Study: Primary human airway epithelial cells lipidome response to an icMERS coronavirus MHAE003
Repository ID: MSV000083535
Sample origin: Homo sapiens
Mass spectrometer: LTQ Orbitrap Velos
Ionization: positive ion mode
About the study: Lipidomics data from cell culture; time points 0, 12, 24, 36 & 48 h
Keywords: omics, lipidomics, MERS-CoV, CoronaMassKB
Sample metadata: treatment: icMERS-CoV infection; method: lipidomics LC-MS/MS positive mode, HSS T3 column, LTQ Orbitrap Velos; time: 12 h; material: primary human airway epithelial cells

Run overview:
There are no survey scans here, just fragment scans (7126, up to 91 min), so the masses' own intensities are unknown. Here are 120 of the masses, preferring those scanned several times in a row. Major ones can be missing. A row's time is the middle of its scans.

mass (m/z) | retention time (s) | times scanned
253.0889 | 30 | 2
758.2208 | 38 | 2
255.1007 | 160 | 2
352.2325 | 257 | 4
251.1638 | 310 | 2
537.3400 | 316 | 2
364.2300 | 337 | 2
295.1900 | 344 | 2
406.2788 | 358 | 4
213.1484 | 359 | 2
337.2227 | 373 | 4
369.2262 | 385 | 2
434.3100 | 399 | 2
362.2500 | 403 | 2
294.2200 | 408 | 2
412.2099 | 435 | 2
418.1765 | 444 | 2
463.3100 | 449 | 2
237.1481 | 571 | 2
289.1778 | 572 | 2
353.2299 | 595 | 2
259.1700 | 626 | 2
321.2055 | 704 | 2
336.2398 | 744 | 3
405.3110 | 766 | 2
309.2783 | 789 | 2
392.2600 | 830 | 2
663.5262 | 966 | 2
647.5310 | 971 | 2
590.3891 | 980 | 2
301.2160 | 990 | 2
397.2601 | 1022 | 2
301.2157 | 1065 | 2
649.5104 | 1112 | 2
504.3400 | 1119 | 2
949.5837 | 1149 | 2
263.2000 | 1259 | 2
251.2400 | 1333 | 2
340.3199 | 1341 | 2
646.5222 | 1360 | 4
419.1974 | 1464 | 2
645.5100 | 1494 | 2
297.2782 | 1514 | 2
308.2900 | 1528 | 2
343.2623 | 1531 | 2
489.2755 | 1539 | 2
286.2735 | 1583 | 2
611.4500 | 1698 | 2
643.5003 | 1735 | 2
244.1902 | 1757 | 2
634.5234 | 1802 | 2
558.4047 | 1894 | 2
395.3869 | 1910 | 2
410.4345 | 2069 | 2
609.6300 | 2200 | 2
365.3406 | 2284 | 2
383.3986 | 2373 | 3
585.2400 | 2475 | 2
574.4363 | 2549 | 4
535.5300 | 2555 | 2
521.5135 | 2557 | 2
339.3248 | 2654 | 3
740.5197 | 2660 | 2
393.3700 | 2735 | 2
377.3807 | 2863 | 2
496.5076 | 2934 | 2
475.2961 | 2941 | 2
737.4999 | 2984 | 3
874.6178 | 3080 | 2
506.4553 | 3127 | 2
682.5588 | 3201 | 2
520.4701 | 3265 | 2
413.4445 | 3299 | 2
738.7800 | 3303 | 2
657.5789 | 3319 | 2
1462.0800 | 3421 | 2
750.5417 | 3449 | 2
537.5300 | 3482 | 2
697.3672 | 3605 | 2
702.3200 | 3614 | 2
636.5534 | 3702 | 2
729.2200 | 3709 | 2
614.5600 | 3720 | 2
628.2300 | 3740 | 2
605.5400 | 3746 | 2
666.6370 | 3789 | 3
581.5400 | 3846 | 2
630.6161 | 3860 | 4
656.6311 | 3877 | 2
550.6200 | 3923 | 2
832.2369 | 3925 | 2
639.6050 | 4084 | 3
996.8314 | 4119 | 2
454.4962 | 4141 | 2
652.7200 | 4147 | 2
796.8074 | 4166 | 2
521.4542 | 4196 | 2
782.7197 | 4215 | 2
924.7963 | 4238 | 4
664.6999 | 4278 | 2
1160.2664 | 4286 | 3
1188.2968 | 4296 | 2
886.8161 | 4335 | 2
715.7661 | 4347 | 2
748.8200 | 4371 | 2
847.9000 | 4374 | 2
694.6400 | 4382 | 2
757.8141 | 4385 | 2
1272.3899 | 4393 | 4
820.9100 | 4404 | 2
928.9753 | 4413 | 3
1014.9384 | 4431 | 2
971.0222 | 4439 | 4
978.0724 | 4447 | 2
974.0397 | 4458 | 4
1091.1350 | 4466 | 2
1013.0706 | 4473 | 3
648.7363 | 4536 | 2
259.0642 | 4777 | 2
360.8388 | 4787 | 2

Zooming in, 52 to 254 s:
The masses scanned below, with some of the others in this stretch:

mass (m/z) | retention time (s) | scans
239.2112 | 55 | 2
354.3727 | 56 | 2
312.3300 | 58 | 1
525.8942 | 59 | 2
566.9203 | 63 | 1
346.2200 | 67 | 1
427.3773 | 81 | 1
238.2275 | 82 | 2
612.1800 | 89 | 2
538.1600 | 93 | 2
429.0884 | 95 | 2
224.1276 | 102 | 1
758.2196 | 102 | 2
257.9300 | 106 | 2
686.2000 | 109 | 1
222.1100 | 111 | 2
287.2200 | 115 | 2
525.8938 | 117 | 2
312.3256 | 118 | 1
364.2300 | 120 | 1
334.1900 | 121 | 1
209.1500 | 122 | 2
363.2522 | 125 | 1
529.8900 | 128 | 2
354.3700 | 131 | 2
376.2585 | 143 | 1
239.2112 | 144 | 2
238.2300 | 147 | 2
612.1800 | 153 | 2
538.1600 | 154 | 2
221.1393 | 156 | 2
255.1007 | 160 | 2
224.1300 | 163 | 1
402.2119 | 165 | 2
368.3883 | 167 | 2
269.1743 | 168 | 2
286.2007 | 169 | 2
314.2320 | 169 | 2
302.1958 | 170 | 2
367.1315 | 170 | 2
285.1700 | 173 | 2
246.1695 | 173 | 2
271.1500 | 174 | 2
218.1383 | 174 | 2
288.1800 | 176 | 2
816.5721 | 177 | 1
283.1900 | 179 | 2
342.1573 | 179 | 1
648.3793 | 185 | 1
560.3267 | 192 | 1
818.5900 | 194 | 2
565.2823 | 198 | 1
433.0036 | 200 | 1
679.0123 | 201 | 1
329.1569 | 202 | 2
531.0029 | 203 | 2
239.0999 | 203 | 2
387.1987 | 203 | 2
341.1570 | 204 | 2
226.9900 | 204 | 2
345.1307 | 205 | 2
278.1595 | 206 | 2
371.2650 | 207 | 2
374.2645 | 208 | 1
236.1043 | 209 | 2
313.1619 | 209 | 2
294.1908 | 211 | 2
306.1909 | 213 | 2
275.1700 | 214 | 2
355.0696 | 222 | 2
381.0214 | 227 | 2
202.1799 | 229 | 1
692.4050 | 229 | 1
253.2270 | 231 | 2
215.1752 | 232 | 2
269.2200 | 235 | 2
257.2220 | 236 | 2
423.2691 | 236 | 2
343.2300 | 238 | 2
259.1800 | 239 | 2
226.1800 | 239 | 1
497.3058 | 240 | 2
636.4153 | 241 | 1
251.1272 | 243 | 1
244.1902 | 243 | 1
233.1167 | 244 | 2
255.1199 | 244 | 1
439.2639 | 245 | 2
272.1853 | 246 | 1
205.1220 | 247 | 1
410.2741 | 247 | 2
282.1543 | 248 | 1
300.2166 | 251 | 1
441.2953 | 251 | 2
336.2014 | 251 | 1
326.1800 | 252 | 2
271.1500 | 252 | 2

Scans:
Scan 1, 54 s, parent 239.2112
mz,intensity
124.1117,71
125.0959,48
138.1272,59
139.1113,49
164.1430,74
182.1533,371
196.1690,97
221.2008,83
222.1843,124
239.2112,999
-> The ion is C14H27N2O+. Estimated probability 0.95.
Fragment ions: 124.1117 = C8H14N+ (loss of C6H13NO); 125.0959 = C8H13O+ (loss of C6H14N2); 138.1272 = C9H16N+ (loss of C5H11NO); 139.1113 = C9H15O+ (loss of C5H12N2); 164.1430 = C11H18N+ (loss of C3H9NO); 182.1533 = C11H20NO+ (loss of C3H7N); 196.1690 = C12H22NO+ (loss of C2H5N); 221.2008 = C14H25N2+ (loss of H2O); 222.1843 = C14H24NO+ (loss of NH3); 239.2112 = C14H27N2O+ (precursor)

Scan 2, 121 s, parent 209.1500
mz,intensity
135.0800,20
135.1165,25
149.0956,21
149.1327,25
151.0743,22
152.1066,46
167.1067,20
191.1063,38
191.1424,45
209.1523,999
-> Small ions: 135.1165 C10H15+.

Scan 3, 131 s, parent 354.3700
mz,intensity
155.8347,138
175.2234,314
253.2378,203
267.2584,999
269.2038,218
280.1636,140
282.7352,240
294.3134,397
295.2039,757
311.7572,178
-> Likely siloxane background ion. This scan alone may not settle the call. Estimated probability 0.89.

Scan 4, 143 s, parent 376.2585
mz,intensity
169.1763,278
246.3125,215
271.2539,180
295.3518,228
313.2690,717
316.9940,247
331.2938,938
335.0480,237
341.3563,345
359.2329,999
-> Best ion formula, uncertain: C21H34N3O3+.

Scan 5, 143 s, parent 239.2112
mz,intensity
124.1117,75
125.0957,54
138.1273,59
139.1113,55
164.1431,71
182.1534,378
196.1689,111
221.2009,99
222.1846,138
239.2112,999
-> The ion is C14H27N2O+. Estimated probability 0.95.
Fragment ions: 124.1117 = C8H14N+ (loss of C6H13NO); 125.0957 = C8H13O+ (loss of C6H14N2); 138.1273 = C9H16N+ (loss of C5H11NO); 139.1113 = C9H15O+ (loss of C5H12N2); 164.1431 = C11H18N+ (loss of C3H9NO); 182.1534 = C11H20NO+ (loss of C3H7N); 196.1689 = C12H22NO+ (loss of C2H5N); 221.2009 = C14H25N2+ (loss of H2O); 222.1846 = C14H24NO+ (loss of NH3); 239.2112 = C14H27N2O+ (precursor)

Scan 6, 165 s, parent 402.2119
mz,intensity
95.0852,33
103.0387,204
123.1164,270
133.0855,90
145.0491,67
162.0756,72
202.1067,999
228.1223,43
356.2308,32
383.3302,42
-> Ion C19H32NO8+, likely [M+H]+ of C19H31NO8; structure open. Estimated probability 0.93. Class: Carboxylic acids and derivatives.
Candidates for C19H31NO8 [M+H]+, with the chance of each: CC1(C)CC(OC(=O)CCC(=O)O)CC(C)(C)N1CCOC(=O)CCC(=O)O (in silico), p=0.22; other, p=0.78
Fragment ions: 103.0387 = C4H7O3+; 123.1164 = C9H15+; 133.0855 = C6H13O3+; 145.0491 = C6H9O4+; 162.0756 = C6H12NO4+; 202.1067 = C9H16NO4+; 228.1223 = C11H18NO4+ (loss of C8H14O4)

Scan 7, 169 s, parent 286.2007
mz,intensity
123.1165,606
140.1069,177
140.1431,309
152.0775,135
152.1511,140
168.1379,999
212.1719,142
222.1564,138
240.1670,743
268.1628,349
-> Best ion formula, uncertain: C15H28NO4+. This scan alone may not settle the call. Estimated probability 0.87.
Fragment ions: 123.1165 = C9H15+ (loss of C6H13NO4); 140.1069 = C8H14NO+ (loss of C7H14O3); 140.1431 = C9H18N+ (loss of C6H10O4); 168.1379 = C10H18NO+ (loss of C5H10O3)

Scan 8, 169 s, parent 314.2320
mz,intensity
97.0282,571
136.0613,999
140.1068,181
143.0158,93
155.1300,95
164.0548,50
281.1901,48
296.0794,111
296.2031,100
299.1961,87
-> Best ion formula, uncertain: C17H32NO4+. This scan alone may not settle the call. Estimated probability 0.79.
Fragment ions: 97.0282 = C5H5O2+; 136.0613 = C4H10NO4+ (loss of C13H22); 140.1068 = C8H14NO+ (loss of C9H18O3)

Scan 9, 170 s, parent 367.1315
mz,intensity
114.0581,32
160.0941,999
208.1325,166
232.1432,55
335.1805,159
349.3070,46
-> The ion is C17H23N2O5S+. This scan alone may not settle the call. Much of the strong signal is not assigned to this ion.

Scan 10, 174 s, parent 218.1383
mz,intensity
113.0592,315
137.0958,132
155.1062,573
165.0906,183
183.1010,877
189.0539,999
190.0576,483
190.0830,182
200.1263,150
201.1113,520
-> Neutral losses: NH3 to 201.1113, H2O + NH3 to 183.1010.

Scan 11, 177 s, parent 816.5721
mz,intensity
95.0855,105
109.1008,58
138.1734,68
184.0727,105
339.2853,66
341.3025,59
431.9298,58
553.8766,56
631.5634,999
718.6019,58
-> Level 3: PS 38:2 | C44H82NO10P | [M+H]+.
Fragment ions: 95.0855 = C7H11+; 109.1008 = C8H13+; 341.3025 = C21H41O3+; 631.5634 = C41H75O4+ (loss of C3H8NO6P)

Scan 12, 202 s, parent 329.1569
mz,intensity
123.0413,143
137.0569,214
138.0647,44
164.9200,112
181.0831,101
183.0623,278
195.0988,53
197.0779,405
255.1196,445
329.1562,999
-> Ion C14H26NaO7+, likely [M+Na]+ of C14H26O7; structure open. Estimated probability 0.72.
Fragment ions: 123.0413 = C5H8NaO2+; 137.0569 = C6H10NaO2+ (loss of C8H16O5); 181.0831 = C8H14NaO3+ (loss of C6H12O4); 183.0623 = C7H12NaO4+ (loss of C7H14O3); 195.0988 = C9H16NaO3+ (loss of C5H10O4); 197.0779 = C8H14NaO4+ (loss of C6H12O3); 255.1196 = C11H20NaO5+ (loss of C3H6O2); 329.1562 = C14H26NaO7+ (precursor)

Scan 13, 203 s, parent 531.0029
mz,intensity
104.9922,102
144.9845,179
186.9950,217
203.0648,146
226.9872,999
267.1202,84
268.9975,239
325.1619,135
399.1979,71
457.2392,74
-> Likely inorganic or metal-containing ion. This scan alone may not settle the call. Estimated probability 0.74.

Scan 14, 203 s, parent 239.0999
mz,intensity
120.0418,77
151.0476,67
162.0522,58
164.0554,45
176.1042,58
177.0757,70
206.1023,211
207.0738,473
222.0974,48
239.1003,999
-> Best ion formula, uncertain: C9H16N2NaO4+. Estimated probability 0.65.
Fragment ions: 120.0418 = C5H7NNaO+ (loss of C4H9NO3); 151.0476 = C5H8N2NaO2+ (loss of C4H8O2); 162.0522 = C7H9NNaO2+ (loss of C2H7NO2); 207.0738 = C8H12N2NaO3+ (loss of CH4O); 239.1003 = C9H16N2NaO4+ (precursor)

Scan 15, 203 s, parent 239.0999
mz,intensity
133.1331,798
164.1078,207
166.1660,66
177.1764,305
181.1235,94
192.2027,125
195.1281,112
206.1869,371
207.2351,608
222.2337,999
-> Small ions: 164.1078 C10H14NO+.

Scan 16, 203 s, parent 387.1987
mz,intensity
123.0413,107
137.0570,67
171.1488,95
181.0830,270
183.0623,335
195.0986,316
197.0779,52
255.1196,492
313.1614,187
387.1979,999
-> Ion C17H32NaO8+, likely [M+Na]+ of C17H32O8; structure open. Estimated probability 0.85.
Fragment ions: 123.0413 = C5H8NaO2+; 137.0570 = C6H10NaO2+; 181.0830 = C8H14NaO3+; 183.0623 = C7H12NaO4+; 195.0986 = C9H16NaO3+ (loss of C8H16O5); 197.0779 = C8H14NaO4+ (loss of C9H18O4); 255.1196 = C11H20NaO5+ (loss of C6H12O3); 313.1614 = C14H26NaO6+ (loss of C3H6O2); 387.1979 = C17H32NaO8+ (precursor)

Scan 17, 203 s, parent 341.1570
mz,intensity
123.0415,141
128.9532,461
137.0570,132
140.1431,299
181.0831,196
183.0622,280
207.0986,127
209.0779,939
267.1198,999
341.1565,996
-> Best ion formula, uncertain: C15H26NaO7+. Estimated probability 0.51.
Fragment ions: 123.0415 = C5H8NaO2+; 137.0570 = C6H10NaO2+; 181.0831 = C8H14NaO3+ (loss of C7H12O4); 183.0622 = C7H12NaO4+ (loss of C8H14O3); 207.0986 = C10H16NaO3+ (loss of C5H10O4); 209.0779 = C9H14NaO4+ (loss of C6H12O3); 267.1198 = C12H20NaO5+ (loss of C3H6O2); 341.1565 = C15H26NaO7+ (precursor)

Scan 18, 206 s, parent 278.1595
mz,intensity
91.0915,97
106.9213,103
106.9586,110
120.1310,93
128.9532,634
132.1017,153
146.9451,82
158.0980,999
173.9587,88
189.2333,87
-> Best ion formula, uncertain: C12H24NO6+. This ion alone may not settle the call.

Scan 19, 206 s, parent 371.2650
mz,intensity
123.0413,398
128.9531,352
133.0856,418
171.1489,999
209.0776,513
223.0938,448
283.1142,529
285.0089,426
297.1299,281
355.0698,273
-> Likely siloxane background ion. This scan alone may not settle the call. Estimated probability 0.93.

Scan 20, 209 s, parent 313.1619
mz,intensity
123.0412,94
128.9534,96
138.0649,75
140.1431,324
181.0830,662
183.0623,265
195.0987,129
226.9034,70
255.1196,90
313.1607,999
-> Ion C14H26NaO6+, likely [M+Na]+ of C14H26O6; structure open. Estimated probability 0.83.
Fragment ions: 123.0412 = C5H8NaO2+ (loss of C9H18O4); 181.0830 = C8H14NaO3+ (loss of C6H12O3); 183.0623 = C7H12NaO4+ (loss of C7H14O2); 195.0987 = C9H16NaO3+ (loss of C5H10O3); 255.1196 = C11H20NaO5+ (loss of C3H6O); 313.1607 = C14H26NaO6+ (precursor)

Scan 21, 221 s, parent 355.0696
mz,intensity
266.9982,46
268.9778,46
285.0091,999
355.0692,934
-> Likely siloxane background ion. Estimated probability 0.95.

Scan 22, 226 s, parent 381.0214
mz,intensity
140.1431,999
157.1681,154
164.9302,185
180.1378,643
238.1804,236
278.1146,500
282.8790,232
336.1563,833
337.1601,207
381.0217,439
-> Small ions: 140.1431 C9H18N+.

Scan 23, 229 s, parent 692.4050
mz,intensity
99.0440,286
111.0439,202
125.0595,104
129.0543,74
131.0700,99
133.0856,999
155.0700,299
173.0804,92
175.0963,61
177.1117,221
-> Best ion formula, uncertain: C30H62NO16+. Estimated probability 0.52.
Fragment ions: 99.0440 = C5H7O2+; 111.0439 = C6H7O2+; 125.0595 = C7H9O2+; 129.0543 = C6H9O3+; 131.0700 = C6H11O3+; 133.0856 = C6H13O3+; 155.0700 = C8H11O3+; 173.0804 = C8H13O4+; 175.0963 = C8H15O4+; 177.1117 = C8H17O4+

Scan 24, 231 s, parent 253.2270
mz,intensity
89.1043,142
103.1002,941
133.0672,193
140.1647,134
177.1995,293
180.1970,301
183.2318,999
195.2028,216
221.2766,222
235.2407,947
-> Best ion formula, uncertain: C15H29N2O+. This scan alone may not settle the call. Much of the strong signal is not assigned to this ion.

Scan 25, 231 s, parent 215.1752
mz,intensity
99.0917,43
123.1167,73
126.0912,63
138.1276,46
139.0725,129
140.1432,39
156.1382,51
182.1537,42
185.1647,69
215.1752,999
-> Best ion formula, uncertain: C11H23N2O2+. Estimated probability 0.51.
Fragment ions: 99.0917 = C5H11N2+ (loss of C6H12O2); 123.1167 = C9H15+ (loss of C2H8N2O2); 126.0912 = C7H12NO+ (loss of C4H11NO); 138.1276 = C9H16N+ (loss of C2H7NO2); 140.1432 = C9H18N+ (loss of C2H5NO2); 156.1382 = C9H18NO+ (loss of C2H5NO); 185.1647 = C10H21N2O+ (loss of CH2O); 215.1752 = C11H23N2O2+ (precursor)

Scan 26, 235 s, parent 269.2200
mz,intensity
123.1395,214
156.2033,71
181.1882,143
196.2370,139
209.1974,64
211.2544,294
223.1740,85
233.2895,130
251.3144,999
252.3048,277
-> Best ion formula, uncertain: C15H29N2O2+. This scan alone may not settle the call. Much of the strong signal is not assigned to this ion.

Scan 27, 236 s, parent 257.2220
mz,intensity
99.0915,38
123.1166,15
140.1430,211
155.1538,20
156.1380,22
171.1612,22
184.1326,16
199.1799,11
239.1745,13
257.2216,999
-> Ion C14H29N2O2+, likely [M+H]+ of C14H28N2O2; structure open. Estimated probability 0.75.
Fragment ions: 99.0915 = C5H11N2+ (loss of C9H18O2); 123.1166 = C9H15+ (loss of C5H14N2O2); 140.1430 = C9H18N+ (loss of C5H11NO2); 155.1538 = C9H19N2+ (loss of C5H10O2); 156.1380 = C9H18NO+ (loss of C5H11NO); 184.1326 = C10H18NO2+ (loss of C4H11N); 199.1799 = C11H23N2O+ (loss of C3H6O); 257.2216 = C14H29N2O2+ (precursor)

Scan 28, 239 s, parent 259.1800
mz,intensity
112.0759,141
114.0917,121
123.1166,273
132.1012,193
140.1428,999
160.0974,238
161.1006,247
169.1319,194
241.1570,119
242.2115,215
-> Best ion formula, uncertain: C16H23N2O+. Estimated probability 0.83.
Fragment ions: 112.0759 = C6H10NO+ (loss of C10H13N); 114.0917 = C6H12NO+ (loss of C10H11N); 123.1166 = C9H15+ (loss of C7H8N2O); 140.1428 = C9H18N+ (loss of C7H5NO)

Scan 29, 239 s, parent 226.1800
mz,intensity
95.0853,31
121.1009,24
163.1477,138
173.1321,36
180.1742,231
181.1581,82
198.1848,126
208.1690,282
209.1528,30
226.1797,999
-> The ion is C13H24NO2+. Estimated probability 1.00.
Fragment ions: 95.0853 = C7H11+ (loss of C6H13NO2); 121.1009 = C9H13+ (loss of C4H11NO2); 163.1477 = C12H19+ (loss of CH5NO2); 173.1321 = C13H17+ (loss of 2 H2O + NH3); 180.1742 = C12H22N+ (loss of CH2O2); 181.1581 = C12H21O+ (loss of CH3NO); 198.1848 = C12H24NO+ (loss of CO); 208.1690 = C13H22NO+ (loss of H2O); 209.1528 = C13H21O2+ (loss of NH3); 226.1797 = C13H24NO2+ (precursor)

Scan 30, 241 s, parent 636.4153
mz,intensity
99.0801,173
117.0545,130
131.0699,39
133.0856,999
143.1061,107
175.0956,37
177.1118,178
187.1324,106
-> Best ion formula, uncertain: C28H62NO14+. Estimated probability 0.64.
Candidates for C28H58O14 [M+NH4]+, with the chance of each: OCCOCCOCCOCCOCCOCCOCCCCOCCOCCOCCOCCOCCOCCO (in silico), p=0.08; OCCOCCOCCOCCOCCOCCCCOCCOCCOCCOCCOCCOCCOCCO (in silico), p=0.03; other, p=0.89
Fragment ions: 99.0801 = C6H11O+; 117.0545 = C5H9O3+; 133.0856 = C6H13O3+; 143.1061 = C8H15O2+; 177.1118 = C8H17O4+; 187.1324 = C10H19O3+

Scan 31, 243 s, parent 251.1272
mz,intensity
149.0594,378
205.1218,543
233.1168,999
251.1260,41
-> Ion C14H19O4+, likely [M+H]+ of C14H18O4; structure open. Estimated probability 0.99. Class: Organooxygen compounds.
Candidates for C14H18O4 [M+H]+, with the chance of each: 5-(4-ethoxyphenyl)-3-methyl-5-oxopentanoic acid, CCOc1ccc(C(=O)CC(C)CC(=O)O)cc1, p=0.22; 6-(4-ethoxyphenyl)-6-oxohexanoic acid, CCOc1ccc(C(=O)CCCCC(=O)O)cc1, p=0.17; other, p=0.61
Fragment ions: 149.0594 = C9H9O2+ (loss of C5H10O2); 205.1218 = C13H17O2+ (loss of CH2O2); 233.1168 = C14H17O3+ (loss of H2O); 251.1260 = C14H19O4+ (precursor)

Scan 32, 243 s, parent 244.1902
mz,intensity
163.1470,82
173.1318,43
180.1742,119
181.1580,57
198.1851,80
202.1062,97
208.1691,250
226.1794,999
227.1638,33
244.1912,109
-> Ion C13H26NO3+, likely [M+H]+ of C13H25NO3; structure open. Estimated probability 0.97.
Candidates for C13H25NO3 [M+H]+, with the chance of each: 13-amino-13-oxotridecanoic acid, NC(=O)CCCCCCCCCCCC(=O)O (in silico), p=0.08; N-Undecanoylglycine, CCCCCCCCCCC(=O)NCC(=O)O, p=0.05; NCCCC(=O)CCCCCCCCC(=O)O (in silico), p=0.04; other, p=0.83
Fragment ions: 163.1470 = C12H19+; 173.1318 = C13H17+; 180.1742 = C12H22N+ (loss of CH2O2 + H2O); 181.1580 = C12H21O+ (loss of CH5NO2); 198.1851 = C12H24NO+ (loss of CH2O2); 208.1691 = C13H22NO+ (loss of 2 H2O); 226.1794 = C13H24NO2+ (loss of H2O); 244.1912 = C13H26NO3+ (precursor)

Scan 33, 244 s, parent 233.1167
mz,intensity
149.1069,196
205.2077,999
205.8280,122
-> Comes out with scan 31, and together they fit one molecule, C14H18O4, as [M+H]+ there and [M+H-H2O]+ here. The ion is then C14H17O3+.

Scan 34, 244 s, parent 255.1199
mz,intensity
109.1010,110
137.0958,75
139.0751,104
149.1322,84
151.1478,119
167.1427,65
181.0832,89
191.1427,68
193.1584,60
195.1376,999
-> Best ion formula, uncertain: C13H19O5+. The call may need more than this one scan. Estimated probability 0.55.
Fragment ions: 109.1010 = C8H13+ (loss of C5H6O5); 137.0958 = C9H13O+ (loss of C4H6O4); 139.0751 = C8H11O2+ (loss of C5H8O3); 149.1322 = C11H17+ (loss of C2H2O5); 167.1427 = C11H19O+ (loss of C2O4)

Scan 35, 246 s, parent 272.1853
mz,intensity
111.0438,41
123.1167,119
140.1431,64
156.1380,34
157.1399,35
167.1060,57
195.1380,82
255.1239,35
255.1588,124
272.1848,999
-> The ion is C14H26NO4+. Estimated probability 0.98.
Fragment ions: 111.0438 = C6H7O2+ (loss of C8H19NO2); 123.1167 = C9H15+ (loss of C5H11NO4); 156.1380 = C9H18NO+ (loss of C5H8O3); 167.1060 = C10H15O2+ (loss of C4H11NO2); 195.1380 = C12H19O2+ (loss of C2H7NO2); 255.1588 = C14H23O4+ (loss of NH3); 272.1848 = C14H26NO4+ (precursor)

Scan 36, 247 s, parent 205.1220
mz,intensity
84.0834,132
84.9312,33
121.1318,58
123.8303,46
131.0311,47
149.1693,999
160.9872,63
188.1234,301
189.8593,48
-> Best ion formula, uncertain: C13H17O2+. This scan alone may not settle the call. Much of the strong signal is not assigned to this ion.

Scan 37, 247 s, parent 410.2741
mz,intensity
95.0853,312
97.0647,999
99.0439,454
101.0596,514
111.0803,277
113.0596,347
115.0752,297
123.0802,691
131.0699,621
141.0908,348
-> Ion C19H40NO8+, likely [M+NH4]+ of C19H36O8; structure open. Estimated probability 0.90.
Fragment ions: 95.0853 = C7H11+; 97.0647 = C6H9O+; 99.0439 = C5H7O2+; 101.0596 = C5H9O2+; 111.0803 = C7H11O+; 113.0596 = C6H9O2+; 115.0752 = C6H11O2+; 123.0802 = C8H11O+; 131.0699 = C6H11O3+; 141.0908 = C8H13O2+

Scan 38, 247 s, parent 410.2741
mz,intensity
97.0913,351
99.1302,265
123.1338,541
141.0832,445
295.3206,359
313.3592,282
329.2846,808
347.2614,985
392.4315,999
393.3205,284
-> Best ion formula, uncertain: C19H40NO8+. This scan alone may not settle the call. Much of the strong signal is not assigned to this ion.

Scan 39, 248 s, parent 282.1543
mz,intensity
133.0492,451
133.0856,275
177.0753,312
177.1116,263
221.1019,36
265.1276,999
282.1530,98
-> [M+NH4]+ of C11H20O7; best candidate, uncertain: 1,3,6,9,12,15-hexaoxacycloheptadecan-2-one, O=C1OCCOCCOCCOCCOCCO1. Estimated probability 0.69. Class: Organic carbonic acids and derivatives.
Candidates for C11H20O7 [M+NH4]+, with the chance of each: 1,3,6,9,12,15-hexaoxacycloheptadecan-2-one, O=C1OCCOCCOCCOCCOCCO1, p=0.69; 1,3,6,9,12,15-hexaoxacycloheptadecan-4-one, O=C1COCCOCCOCCOCCOCO1, p=0.03; other, p=0.28
Fragment ions: 133.0492 = C5H9O4+ (loss of C6H15NO3); 133.0856 = C6H13O3+ (loss of C5H11NO4); 177.0753 = C7H13O5+ (loss of C4H11NO2); 177.1116 = C8H17O4+ (loss of C3H7NO3); 265.1276 = C11H21O7+ (loss of NH3); 282.1530 = C11H24NO7+ (precursor)

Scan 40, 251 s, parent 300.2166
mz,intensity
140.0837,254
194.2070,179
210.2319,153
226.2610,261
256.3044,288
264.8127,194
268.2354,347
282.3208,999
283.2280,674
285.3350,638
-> Best ion formula, uncertain: C16H30NO4+. This scan alone may not settle the call. Much of the strong signal is not assigned to this ion.

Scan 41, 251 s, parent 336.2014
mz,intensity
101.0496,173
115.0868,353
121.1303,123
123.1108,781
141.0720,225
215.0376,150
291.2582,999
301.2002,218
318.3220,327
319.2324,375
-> Small ions: 115.0868 C5H11N2O+.

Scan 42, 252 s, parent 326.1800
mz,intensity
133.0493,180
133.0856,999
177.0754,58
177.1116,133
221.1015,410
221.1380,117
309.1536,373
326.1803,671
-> [M+NH4]+ of C13H24O8; best candidate, uncertain: 1,3,6,9,12,15,18-heptaoxacycloicosan-2-one, O=C1OCCOCCOCCOCCOCCOCCO1. Estimated probability 0.70.
Candidates for C13H24O8 [M+NH4]+, with the chance of each: 1,3,6,9,12,15,18-heptaoxacycloicosan-2-one, O=C1OCCOCCOCCOCCOCCOCCO1, p=0.70; 1,4,7,10,13,16-hexaoxacyclooctadecane-2-carboxylic acid, O=C(O)C1COCCOCCOCCOCCOCCO1, p=0.05; other, p=0.25
Fragment ions: 133.0493 = C5H9O4+ (loss of C8H19NO4); 133.0856 = C6H13O3+ (loss of C7H15NO5); 177.0754 = C7H13O5+ (loss of C6H15NO3); 177.1116 = C8H17O4+ (loss of C5H11NO4); 221.1015 = C9H17O6+ (loss of C4H11NO2); 221.1380 = C10H21O5+ (loss of C3H7NO3); 309.1536 = C13H25O8+ (loss of NH3); 326.1803 = C13H28NO8+ (precursor)

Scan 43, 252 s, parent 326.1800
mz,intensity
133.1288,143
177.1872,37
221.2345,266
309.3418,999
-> The ion is C13H28NO8+. This scan alone may not settle the call. Much of the strong signal is not assigned to this ion.

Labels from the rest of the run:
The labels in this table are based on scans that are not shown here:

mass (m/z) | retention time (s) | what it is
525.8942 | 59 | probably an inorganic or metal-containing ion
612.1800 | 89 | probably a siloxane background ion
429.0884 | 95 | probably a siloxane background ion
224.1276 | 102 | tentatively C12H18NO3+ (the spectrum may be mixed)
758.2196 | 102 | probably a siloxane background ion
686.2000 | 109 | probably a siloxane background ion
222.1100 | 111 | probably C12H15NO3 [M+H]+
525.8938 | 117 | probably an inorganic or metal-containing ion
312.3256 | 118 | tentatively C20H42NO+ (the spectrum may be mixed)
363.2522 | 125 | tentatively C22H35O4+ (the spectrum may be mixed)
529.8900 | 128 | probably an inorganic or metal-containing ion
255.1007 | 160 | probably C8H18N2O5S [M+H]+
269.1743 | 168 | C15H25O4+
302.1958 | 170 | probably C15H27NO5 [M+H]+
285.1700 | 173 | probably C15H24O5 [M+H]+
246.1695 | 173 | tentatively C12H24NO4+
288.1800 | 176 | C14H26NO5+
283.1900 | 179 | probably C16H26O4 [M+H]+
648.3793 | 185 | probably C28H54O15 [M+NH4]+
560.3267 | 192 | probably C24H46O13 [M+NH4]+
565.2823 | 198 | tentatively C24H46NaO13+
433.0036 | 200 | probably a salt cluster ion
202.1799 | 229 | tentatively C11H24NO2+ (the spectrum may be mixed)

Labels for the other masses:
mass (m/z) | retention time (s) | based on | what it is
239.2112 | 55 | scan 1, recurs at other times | C14H27N2O+ (perhaps background, or a peak's tail)
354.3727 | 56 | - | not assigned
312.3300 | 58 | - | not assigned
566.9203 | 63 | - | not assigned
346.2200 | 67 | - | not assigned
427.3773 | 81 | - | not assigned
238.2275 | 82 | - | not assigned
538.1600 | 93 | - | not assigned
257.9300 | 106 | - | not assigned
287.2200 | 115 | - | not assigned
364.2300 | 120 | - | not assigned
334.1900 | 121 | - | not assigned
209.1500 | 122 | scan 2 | not assigned
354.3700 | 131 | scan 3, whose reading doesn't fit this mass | not assigned
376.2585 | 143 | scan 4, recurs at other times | tentatively C21H34N3O3+ (perhaps background, or a peak's tail)
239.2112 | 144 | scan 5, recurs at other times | C14H27N2O+ (perhaps background, or a peak's tail)
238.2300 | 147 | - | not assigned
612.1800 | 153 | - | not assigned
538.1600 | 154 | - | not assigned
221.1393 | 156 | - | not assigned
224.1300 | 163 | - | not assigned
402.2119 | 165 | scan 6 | probably C19H31NO8 [M+H]+
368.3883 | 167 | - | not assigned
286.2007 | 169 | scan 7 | tentatively C15H28NO4+
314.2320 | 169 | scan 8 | tentatively C17H32NO4+
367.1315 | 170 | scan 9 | probably C17H23N2O5S+ (the spectrum may be mixed)
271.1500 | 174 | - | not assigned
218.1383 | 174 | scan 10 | not assigned
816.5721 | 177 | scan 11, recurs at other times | PS 38:2, C44H82NO10P [M+H]+ (perhaps background, or a peak's tail)
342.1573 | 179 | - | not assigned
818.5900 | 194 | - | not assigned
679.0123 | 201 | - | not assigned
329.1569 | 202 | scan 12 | probably C14H26O7 [M+Na]+
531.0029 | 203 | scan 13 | probably an inorganic or metal-containing ion
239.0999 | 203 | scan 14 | tentatively C9H16N2NaO4+
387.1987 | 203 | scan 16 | probably C17H32O8 [M+Na]+
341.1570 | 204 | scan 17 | tentatively C15H26NaO7+
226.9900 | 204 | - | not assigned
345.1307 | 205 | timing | probably [M+K]+ of the molecule that gives 329.1569 (C14H26O7)
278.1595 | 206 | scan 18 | tentatively C12H24NO6+
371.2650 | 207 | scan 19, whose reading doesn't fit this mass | not assigned
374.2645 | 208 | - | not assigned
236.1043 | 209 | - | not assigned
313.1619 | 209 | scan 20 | probably C14H26O6 [M+Na]+
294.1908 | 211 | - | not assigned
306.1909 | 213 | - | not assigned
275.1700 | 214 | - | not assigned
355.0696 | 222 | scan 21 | probably a siloxane background ion
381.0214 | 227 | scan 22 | not assigned
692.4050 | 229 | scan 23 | tentatively C30H62NO16+
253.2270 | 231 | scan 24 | tentatively C15H29N2O+ (the spectrum may be mixed)
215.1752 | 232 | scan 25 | tentatively C11H23N2O2+
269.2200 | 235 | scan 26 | tentatively C15H29N2O2+ (the spectrum may be mixed)
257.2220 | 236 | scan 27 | probably C14H28N2O2 [M+H]+
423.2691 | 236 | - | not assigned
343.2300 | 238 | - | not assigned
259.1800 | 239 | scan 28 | tentatively C16H23N2O+
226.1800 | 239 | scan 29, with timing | probably [M+H-H2O]+ of the molecule that gives 244.1902 (C13H25NO3)
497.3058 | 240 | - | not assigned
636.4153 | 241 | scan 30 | tentatively C28H62NO14+
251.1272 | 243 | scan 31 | probably C14H18O4 [M+H]+
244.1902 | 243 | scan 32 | probably C13H25NO3 [M+H]+
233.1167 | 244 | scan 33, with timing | probably [M+H-H2O]+ of the molecule that gives 251.1272 (C14H18O4)
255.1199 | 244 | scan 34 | tentatively C13H19O5+
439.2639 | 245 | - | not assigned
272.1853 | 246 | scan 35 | C14H26NO4+
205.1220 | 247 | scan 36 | tentatively C13H17O2+ (the spectrum may be mixed)
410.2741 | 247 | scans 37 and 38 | probably C19H36O8 [M+NH4]+
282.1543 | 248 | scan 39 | tentatively 1,3,6,9,12,15-hexaoxacycloheptadecan-2-one, C11H20O7 [M+NH4]+, usually a lab contaminant
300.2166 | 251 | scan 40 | tentatively C16H30NO4+ (the spectrum may be mixed)
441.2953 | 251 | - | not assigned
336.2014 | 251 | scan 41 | not assigned
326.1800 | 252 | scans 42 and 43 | tentatively 1,3,6,9,12,15,18-heptaoxacycloicosan-2-one, C13H24O8 [M+NH4]+, usually a lab contaminant
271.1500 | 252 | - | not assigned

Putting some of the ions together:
- At 202 s, 2 masses probably come from one molecule, C14H26O7: 329.1569 [M+Na]+ and 345.1307 [M+K]+.
- At 243 s, 2 masses probably come from one molecule, C14H18O4: 251.1272 [M+H]+ and 233.1167 [M+H-H2O]+.
- At 243 s, 2 masses probably come from one molecule, C13H25NO3: 244.1902 [M+H]+ and 226.1800 [M+H-H2O]+.